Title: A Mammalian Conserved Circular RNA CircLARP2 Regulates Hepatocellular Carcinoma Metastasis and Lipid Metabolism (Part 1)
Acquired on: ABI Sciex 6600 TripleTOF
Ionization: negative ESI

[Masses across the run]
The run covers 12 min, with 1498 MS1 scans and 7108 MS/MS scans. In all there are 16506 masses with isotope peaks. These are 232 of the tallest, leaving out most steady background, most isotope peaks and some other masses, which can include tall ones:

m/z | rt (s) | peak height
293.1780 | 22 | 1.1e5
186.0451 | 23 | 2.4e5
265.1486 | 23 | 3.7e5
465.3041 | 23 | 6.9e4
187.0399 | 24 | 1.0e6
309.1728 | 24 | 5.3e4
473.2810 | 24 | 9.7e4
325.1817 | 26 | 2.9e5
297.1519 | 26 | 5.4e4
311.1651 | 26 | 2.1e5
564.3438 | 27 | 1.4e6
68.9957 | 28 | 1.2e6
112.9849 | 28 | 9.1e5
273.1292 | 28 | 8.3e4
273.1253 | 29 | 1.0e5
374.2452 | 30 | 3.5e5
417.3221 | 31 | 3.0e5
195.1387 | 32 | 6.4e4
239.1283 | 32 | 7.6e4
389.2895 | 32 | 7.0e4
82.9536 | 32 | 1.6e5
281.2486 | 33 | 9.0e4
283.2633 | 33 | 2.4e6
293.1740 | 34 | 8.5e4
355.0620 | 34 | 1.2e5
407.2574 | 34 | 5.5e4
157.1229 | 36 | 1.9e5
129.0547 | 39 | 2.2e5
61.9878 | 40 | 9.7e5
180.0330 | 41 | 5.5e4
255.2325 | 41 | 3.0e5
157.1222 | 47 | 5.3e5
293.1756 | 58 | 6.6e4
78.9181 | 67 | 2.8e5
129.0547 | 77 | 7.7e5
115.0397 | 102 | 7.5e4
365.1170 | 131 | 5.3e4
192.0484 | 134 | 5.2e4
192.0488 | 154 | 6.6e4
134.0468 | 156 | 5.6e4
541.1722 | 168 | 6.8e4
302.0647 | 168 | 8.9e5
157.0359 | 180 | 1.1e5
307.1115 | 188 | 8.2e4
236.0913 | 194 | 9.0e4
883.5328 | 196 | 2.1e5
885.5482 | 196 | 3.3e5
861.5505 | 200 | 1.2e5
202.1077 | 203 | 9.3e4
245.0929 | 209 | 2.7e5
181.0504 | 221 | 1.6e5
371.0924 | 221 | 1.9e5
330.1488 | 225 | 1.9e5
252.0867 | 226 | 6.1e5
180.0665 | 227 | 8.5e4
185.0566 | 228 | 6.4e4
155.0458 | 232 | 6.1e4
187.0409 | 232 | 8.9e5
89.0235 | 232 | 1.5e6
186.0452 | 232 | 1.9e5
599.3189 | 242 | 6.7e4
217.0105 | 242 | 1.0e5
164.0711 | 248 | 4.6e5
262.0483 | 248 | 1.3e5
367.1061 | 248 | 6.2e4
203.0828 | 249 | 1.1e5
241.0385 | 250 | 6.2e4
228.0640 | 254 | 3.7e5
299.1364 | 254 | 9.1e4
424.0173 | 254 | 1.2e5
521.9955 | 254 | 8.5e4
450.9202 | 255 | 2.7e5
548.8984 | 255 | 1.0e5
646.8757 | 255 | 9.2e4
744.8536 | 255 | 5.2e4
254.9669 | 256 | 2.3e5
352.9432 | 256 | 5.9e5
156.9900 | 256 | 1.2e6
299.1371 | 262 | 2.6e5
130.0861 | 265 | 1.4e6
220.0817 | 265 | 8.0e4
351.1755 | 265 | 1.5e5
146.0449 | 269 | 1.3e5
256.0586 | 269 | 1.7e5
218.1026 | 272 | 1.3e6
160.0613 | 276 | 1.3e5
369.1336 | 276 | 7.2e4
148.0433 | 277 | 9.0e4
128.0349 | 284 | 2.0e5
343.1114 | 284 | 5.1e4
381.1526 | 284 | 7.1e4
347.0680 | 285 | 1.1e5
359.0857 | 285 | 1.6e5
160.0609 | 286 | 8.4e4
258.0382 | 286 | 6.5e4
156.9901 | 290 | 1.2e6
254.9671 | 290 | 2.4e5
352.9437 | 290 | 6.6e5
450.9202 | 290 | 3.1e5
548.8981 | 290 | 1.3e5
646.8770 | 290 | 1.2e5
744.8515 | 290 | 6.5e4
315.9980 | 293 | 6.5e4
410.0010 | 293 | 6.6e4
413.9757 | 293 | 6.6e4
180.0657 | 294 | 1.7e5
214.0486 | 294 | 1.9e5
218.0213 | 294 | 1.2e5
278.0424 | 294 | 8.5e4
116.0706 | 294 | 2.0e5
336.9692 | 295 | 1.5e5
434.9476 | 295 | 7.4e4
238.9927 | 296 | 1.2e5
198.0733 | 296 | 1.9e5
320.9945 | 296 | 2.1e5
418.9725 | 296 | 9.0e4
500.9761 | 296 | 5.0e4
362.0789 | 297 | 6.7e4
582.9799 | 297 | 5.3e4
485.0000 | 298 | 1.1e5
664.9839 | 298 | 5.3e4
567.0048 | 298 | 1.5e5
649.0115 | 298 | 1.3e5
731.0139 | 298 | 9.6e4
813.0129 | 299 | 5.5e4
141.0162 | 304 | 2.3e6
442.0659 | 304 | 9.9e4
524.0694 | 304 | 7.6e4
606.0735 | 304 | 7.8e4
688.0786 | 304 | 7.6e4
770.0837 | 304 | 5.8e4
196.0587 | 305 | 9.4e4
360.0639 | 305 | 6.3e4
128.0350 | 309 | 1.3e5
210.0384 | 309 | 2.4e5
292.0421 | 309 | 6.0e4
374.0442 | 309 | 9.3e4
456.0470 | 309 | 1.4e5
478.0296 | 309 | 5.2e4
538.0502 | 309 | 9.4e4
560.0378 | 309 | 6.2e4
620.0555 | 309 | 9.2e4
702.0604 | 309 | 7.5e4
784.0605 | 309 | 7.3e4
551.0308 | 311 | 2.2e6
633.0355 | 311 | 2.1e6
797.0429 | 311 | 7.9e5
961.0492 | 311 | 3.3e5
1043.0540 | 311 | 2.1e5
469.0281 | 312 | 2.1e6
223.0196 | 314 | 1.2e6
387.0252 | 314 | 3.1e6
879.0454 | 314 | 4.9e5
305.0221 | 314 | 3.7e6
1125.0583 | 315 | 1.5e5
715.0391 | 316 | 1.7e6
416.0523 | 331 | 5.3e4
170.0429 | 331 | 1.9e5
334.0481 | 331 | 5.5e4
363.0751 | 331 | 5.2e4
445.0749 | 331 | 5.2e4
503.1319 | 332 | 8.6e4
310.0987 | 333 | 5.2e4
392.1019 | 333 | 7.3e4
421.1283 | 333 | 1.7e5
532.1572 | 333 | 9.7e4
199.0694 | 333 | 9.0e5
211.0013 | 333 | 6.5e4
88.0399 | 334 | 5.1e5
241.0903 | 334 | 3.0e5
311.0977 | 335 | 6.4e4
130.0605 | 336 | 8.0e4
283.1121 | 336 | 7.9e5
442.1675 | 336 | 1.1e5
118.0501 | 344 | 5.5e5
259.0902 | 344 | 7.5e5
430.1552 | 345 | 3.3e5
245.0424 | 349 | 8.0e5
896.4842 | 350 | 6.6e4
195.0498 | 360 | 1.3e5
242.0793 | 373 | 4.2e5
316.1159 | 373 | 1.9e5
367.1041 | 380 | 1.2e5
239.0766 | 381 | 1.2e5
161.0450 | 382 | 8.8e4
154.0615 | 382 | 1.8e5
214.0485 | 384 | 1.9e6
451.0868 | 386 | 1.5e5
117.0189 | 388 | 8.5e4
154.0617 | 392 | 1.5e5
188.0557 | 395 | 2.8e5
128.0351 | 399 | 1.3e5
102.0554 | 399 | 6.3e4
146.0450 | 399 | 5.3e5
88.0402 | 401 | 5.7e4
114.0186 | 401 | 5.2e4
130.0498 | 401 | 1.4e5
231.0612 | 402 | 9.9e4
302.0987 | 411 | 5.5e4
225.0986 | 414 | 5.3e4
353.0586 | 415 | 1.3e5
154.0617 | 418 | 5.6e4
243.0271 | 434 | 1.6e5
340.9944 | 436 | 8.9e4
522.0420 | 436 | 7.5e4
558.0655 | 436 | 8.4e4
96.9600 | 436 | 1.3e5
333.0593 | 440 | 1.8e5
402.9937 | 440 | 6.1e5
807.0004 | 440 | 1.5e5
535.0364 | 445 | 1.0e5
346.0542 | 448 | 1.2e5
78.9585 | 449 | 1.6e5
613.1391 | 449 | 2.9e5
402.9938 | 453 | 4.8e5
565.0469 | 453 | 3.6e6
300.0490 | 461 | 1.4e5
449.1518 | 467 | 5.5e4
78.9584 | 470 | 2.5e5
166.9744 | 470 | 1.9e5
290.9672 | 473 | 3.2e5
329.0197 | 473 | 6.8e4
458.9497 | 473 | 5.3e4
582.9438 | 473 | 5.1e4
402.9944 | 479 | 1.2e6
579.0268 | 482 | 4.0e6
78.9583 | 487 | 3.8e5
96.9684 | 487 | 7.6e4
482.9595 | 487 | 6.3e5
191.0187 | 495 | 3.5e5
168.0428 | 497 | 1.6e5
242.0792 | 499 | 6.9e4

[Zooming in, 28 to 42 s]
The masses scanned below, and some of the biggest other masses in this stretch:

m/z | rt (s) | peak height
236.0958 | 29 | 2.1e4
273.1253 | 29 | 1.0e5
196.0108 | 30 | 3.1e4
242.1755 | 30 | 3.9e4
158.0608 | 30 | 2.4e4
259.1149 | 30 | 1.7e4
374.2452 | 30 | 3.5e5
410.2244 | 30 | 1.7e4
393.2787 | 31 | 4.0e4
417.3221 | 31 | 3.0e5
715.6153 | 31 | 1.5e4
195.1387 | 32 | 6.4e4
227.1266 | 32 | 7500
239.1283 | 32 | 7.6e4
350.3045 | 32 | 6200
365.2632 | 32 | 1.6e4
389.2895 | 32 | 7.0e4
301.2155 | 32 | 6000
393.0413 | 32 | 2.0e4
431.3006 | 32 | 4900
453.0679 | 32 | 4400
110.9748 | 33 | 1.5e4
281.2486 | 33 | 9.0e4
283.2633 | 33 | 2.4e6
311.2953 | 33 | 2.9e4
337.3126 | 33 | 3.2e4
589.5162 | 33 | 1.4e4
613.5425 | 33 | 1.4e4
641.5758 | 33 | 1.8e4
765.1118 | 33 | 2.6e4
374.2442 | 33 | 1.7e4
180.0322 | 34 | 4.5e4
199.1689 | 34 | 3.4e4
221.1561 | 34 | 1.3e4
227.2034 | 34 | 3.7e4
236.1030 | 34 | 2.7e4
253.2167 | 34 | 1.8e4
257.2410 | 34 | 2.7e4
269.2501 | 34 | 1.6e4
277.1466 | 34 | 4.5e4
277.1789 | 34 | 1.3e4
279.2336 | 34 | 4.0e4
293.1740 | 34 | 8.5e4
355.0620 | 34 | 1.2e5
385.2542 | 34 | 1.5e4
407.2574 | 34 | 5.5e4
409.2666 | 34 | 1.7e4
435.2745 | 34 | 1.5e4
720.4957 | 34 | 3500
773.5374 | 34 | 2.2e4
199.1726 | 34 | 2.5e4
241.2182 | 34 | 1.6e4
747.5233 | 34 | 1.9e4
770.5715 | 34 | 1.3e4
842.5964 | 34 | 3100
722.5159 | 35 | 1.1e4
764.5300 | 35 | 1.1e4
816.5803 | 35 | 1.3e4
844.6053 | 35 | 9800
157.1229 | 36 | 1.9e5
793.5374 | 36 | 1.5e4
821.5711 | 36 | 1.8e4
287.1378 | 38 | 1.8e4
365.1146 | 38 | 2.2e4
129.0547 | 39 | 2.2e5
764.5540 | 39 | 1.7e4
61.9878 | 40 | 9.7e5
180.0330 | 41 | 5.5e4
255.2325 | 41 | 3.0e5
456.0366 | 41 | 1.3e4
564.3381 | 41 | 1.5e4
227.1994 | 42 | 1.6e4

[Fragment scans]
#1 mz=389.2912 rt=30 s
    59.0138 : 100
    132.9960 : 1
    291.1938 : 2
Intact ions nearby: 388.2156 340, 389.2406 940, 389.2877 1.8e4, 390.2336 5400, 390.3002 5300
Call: Best ion formula, uncertain: C21H41O6-.
Peak formulas, by exact mass:
  m/z 59.0138 C2H3O2-

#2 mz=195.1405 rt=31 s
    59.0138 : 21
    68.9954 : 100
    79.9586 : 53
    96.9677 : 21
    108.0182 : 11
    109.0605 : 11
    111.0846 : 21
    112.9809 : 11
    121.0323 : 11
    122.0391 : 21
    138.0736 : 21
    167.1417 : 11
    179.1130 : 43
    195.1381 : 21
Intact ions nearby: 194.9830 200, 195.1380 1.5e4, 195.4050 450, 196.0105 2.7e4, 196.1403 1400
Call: Ion C12H19O2-, likely [M-H]- of C12H20O2; structure open. Some main peaks are unassigned, so the spectrum may be mixed.

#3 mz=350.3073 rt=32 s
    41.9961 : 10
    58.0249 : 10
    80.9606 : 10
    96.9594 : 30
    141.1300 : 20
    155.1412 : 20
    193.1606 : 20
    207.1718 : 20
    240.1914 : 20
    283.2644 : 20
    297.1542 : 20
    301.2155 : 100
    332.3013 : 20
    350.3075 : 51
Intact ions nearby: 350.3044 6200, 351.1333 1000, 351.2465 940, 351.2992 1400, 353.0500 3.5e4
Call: Best ion formula, uncertain: C22H40NO2-. Some main peaks are unassigned, so the spectrum may be mixed.

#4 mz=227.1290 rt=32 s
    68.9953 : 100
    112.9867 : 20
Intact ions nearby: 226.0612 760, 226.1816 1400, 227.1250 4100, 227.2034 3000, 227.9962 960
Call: Best ion formula, uncertain: C12H19O4-. Some main peaks are unassigned, so the spectrum may be mixed.

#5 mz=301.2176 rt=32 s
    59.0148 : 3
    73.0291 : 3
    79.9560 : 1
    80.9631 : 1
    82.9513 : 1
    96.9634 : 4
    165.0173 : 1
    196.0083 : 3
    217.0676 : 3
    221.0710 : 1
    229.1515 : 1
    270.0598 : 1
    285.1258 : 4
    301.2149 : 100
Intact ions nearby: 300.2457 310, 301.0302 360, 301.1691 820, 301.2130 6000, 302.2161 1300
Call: Best ion formula, uncertain: C20H29O2-.

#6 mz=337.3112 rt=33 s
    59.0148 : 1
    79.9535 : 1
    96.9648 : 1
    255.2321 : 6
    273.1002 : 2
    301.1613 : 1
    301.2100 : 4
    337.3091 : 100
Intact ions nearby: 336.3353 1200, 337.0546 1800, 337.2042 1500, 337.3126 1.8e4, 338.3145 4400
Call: Best ion formula, uncertain: C22H41O2-. A better scan would help confirm this.

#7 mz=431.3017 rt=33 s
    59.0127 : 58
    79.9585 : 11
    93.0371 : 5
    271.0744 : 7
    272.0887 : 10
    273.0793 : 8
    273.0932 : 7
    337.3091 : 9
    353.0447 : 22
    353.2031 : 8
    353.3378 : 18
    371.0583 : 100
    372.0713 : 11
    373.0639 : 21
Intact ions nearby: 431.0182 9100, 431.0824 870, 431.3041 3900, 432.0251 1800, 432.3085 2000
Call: Best ion formula, uncertain: C23H43O7-. Some main peaks are unassigned, so the spectrum may be mixed. The spectrum may be mixed.

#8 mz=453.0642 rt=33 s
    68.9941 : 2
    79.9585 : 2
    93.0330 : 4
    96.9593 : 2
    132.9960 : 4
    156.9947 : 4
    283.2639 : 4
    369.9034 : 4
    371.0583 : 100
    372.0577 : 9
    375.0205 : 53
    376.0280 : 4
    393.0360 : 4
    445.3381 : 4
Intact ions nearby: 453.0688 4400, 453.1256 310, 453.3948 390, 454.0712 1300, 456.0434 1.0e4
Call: Ranked ion formulas (unconfirmed): C13H18N4O12P-, score 0.09.

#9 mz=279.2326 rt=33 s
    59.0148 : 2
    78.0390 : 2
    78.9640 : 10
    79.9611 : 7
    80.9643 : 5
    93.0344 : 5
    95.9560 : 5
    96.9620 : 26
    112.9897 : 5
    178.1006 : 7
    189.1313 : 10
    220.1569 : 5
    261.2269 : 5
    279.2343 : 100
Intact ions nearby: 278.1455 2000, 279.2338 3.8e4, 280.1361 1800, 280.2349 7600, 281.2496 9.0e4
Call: Best ion formula, uncertain: C18H31O2-. A better scan would help confirm this.

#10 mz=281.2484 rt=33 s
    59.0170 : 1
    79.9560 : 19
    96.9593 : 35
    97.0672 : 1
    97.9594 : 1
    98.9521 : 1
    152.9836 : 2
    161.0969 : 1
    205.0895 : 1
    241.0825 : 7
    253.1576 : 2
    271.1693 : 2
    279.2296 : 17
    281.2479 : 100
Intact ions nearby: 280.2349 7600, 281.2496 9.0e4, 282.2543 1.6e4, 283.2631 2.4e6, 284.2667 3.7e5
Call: The ion is C18H33O2-. Possibly formed in the source.

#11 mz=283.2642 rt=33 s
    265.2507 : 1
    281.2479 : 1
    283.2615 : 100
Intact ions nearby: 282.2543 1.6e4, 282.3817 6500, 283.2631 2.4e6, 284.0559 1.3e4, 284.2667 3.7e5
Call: Best ion formula, uncertain: C18H35O2-. A better scan would help confirm this.

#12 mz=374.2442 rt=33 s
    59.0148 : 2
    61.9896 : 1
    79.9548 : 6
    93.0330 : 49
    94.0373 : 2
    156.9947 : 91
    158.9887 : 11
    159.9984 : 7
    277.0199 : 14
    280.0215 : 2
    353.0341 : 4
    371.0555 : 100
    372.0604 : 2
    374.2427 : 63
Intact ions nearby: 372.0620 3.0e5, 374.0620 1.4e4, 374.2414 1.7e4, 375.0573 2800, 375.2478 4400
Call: Best ion formula, uncertain: C21H32N3O3-. A better scan would help confirm this. Some main peaks are unassigned, so the spectrum may be mixed. The spectrum may be mixed.

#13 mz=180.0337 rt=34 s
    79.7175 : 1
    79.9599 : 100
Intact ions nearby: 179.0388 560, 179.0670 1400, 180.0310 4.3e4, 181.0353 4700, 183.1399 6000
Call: The ion is C5H10NO4S-. A better scan would help confirm this. Some main peaks are unassigned, so the spectrum may be mixed.

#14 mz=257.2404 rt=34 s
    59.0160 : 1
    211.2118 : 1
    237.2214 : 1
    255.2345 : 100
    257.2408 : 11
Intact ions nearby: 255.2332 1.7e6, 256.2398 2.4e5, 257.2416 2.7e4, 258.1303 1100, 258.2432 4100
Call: Best ion formula, uncertain: C16H31O2-. What was isolated is the M+2 isotope of that ion.

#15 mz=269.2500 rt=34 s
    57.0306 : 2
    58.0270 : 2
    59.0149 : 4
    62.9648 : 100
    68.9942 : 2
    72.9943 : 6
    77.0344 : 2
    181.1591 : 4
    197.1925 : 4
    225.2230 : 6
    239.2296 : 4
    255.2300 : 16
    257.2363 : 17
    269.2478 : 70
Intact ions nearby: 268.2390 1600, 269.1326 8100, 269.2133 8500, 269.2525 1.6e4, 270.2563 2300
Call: Best ion formula, uncertain: C17H33O2-. Some main peaks are unassigned, so the spectrum may be mixed. The spectrum may be mixed.

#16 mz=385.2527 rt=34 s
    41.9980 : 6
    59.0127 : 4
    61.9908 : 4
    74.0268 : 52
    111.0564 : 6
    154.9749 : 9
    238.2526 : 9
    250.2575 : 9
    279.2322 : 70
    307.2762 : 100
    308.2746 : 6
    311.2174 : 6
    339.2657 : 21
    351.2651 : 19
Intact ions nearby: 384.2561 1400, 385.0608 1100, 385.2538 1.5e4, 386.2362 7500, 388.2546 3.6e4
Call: Ion C20H37N2O3S-, likely [M-H]- of C20H38N2O3S; structure open. A better scan would help confirm this.
Peak formulas, by exact mass:
  m/z 41.9980 CNO-
  m/z 59.0127 C2H3O2-
  m/z 111.0564 C5H7N2O-
  m/z 238.2526 C16H32N-
  m/z 279.2322 C18H31O2-
  m/z 307.2762 C19H35N2O- (CH2O2S lost)
  m/z 311.2174 C17H31N2OS- (C3H6O2 lost)
  m/z 339.2657 C19H35N2O3- (CH2S lost)
  m/z 351.2651 C20H35N2O3- (H2S lost)

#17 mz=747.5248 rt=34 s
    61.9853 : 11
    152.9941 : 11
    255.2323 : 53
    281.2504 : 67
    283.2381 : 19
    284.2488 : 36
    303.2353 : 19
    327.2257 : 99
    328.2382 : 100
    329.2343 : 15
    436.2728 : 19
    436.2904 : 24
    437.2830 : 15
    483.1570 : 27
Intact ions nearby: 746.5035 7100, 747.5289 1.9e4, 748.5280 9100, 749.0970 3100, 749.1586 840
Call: Best ion formula, uncertain: C40H76O10P-.
Peak formulas, by exact mass:
  m/z 255.2323 C16H31O2-
  m/z 281.2504 C18H33O2-
  m/z 303.2353 C20H31O2-
  m/z 329.2343 C18H33O5-

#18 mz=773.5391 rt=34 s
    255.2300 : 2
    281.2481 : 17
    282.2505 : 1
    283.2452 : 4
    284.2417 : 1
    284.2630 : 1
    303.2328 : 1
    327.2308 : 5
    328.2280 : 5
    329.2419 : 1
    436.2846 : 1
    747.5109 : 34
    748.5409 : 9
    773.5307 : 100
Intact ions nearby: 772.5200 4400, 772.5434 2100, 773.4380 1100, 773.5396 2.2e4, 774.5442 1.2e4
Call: Best ion formula, uncertain: C42H78O10P-.

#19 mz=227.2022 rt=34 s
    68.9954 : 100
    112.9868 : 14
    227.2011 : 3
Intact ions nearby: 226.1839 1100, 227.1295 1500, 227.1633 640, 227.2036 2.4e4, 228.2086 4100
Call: Ion C14H27O2-, likely [M-H]- of C14H28O2; structure open. Some main peaks are unassigned, so the spectrum may be mixed.

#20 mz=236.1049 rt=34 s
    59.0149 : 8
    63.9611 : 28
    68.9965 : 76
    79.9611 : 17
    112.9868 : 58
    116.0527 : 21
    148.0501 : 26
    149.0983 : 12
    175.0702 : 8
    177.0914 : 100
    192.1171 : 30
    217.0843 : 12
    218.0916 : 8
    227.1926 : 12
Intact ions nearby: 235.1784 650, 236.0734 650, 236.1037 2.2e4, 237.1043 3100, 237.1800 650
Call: Small ions: 59.0149 C2H3O2-.

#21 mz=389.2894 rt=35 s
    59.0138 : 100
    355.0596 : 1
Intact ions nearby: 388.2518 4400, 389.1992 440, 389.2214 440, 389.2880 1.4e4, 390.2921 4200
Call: Best ion formula, uncertain: C21H41O6-. A better scan would help confirm this.
Peak formulas, by exact mass:
  m/z 59.0138 C2H3O2-

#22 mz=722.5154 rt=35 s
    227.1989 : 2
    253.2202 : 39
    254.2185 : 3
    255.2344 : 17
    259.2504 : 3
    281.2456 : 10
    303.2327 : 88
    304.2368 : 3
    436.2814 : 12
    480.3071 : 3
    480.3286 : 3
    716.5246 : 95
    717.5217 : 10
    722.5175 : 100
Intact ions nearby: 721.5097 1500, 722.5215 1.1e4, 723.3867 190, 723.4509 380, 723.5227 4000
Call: The ion is C41H73NO7P-.

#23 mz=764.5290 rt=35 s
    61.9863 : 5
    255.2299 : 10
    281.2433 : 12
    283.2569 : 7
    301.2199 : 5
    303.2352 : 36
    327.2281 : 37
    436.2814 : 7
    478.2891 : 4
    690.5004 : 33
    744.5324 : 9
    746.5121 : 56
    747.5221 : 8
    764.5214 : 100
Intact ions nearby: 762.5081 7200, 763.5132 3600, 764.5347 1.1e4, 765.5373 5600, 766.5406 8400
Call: Tentatively the lipid PE 38:5 (C43H76NO8P, [M-H]-). A better scan would help confirm this.
Peak formulas, by exact mass:
  m/z 301.2199 C20H29O2-
  m/z 303.2352 C20H31O2-
  m/z 327.2281 C15H36O5P-
  m/z 436.2814 C21H43NO6P-
  m/z 746.5121 C43H73NO7P- (H2O lost)
  m/z 764.5214 precursor

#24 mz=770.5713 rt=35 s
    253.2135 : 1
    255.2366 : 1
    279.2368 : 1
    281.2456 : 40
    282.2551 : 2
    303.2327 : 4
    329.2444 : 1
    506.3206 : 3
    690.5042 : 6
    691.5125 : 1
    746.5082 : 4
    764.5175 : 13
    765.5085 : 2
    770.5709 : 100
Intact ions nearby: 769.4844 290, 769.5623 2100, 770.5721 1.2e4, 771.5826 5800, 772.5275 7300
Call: The ion is C43H81NO8P-.

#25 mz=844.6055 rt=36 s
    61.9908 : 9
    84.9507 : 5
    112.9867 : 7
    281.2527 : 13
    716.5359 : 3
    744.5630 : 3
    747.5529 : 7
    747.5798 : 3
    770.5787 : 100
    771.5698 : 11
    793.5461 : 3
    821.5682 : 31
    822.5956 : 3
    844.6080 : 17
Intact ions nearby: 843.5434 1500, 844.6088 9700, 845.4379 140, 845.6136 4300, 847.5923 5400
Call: The ion is C46H87NO10P-.

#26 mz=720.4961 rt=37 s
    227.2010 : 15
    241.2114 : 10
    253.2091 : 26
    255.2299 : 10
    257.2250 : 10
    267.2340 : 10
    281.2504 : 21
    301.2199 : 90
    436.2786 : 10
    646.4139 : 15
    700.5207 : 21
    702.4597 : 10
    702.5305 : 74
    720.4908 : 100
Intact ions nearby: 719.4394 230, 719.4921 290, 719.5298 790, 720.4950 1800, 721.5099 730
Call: Tentatively the lipid PE O-36:6 (C41H72NO7P, [M-H]-). A better scan would help confirm this.
Peak formulas, by exact mass:
  m/z 227.2010 C14H27O2-
  m/z 267.2340 C17H31O2-
  m/z 281.2504 C18H33O2-
  m/z 301.2199 C20H29O2-
  m/z 720.4908 precursor

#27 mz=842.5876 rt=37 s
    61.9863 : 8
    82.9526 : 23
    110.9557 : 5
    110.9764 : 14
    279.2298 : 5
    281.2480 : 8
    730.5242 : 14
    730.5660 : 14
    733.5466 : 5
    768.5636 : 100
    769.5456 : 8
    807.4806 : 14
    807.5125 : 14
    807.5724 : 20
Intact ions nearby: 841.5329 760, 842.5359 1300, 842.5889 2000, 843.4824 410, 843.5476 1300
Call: Best ion formula, uncertain: C46H85NO10P-.

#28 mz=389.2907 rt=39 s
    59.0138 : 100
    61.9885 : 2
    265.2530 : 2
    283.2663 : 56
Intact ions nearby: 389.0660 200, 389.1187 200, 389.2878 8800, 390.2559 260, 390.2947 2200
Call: The ion is C21H41O6-.
Peak formulas, by exact mass:
  m/z 59.0138 C2H3O2-
  m/z 283.2663 C18H35O2-

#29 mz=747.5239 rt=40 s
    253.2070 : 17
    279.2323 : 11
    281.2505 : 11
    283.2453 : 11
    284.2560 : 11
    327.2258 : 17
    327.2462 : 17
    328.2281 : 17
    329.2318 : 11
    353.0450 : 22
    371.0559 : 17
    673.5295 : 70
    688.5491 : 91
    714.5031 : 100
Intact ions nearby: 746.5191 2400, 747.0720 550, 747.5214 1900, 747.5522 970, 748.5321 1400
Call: Comes out with scan 23, which has this ion among its fragments, so it may be a piece broken off in the ion source. From this scan alone: Best ion formula, uncertain: C40H76O10P-. A better scan would help confirm this. The spectrum may be mixed.

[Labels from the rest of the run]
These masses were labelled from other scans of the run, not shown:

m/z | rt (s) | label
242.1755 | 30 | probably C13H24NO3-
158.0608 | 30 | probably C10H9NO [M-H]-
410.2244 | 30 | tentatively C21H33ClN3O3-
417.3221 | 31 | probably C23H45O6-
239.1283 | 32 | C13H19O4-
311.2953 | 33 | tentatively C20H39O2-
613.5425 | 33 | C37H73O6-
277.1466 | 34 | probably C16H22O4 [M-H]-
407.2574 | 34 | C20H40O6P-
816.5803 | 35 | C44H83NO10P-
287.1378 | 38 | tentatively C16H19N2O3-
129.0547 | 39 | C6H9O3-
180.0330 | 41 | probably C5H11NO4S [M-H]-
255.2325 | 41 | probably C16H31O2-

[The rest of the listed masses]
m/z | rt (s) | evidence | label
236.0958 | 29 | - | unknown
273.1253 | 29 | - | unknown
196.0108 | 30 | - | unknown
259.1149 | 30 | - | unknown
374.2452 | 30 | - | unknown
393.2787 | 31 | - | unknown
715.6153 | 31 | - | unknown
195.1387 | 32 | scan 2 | probably C12H20O2 [M-H]- (the spectrum may be mixed)
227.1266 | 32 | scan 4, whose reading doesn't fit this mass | unknown
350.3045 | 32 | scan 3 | tentatively C22H40NO2- (the spectrum may be mixed)
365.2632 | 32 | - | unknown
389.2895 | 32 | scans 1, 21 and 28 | tentatively C21H41O6-
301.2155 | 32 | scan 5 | tentatively C20H29O2-
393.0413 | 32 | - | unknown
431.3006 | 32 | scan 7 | tentatively C23H43O7- (the spectrum may be mixed)
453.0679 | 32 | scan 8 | unknown
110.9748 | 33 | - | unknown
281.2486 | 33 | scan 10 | probably C18H33O2-
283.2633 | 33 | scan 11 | tentatively C18H35O2-
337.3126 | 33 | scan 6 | tentatively C22H41O2-
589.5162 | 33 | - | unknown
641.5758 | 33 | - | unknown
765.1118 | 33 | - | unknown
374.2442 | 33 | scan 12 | tentatively C21H32N3O3- (the spectrum may be mixed)
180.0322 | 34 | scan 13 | probably C5H10NO4S- (the spectrum may be mixed)
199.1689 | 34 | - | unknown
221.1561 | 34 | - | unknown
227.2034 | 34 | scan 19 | probably C14H28O2 [M-H]- (the spectrum may be mixed)
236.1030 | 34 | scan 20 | unknown
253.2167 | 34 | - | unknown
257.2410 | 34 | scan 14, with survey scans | probably an isotope peak of 255.2331
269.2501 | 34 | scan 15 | tentatively C17H33O2- (the spectrum may be mixed)
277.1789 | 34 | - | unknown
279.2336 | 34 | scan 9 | tentatively C18H31O2-
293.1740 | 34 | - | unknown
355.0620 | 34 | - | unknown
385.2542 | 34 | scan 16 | probably C20H38N2O3S [M-H]-
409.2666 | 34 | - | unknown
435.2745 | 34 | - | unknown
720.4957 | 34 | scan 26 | tentatively PE O-36:6, C41H72NO7P [M-H]-
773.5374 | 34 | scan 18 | tentatively C42H78O10P-
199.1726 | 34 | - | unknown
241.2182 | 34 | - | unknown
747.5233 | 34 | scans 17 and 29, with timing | C40H76O10P-, probably an in-source fragment of the molecule that gives 764.5300 (tentatively PE 38:5)
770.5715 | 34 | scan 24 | probably C43H81NO8P-
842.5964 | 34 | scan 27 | tentatively C46H85NO10P-
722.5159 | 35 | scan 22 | probably C41H73NO7P-
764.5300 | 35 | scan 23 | tentatively PE 38:5, C43H76NO8P [M-H]-
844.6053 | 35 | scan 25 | probably C46H87NO10P-
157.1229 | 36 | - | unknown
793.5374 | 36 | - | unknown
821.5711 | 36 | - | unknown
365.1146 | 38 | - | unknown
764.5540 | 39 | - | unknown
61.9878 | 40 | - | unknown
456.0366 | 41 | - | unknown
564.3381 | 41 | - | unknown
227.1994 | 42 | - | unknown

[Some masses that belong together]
- At 35 s, 2 masses probably come from one molecule, tentatively PE 38:5 (C43H76NO8P): 764.5300 [M-H]- and 747.5233 fragment.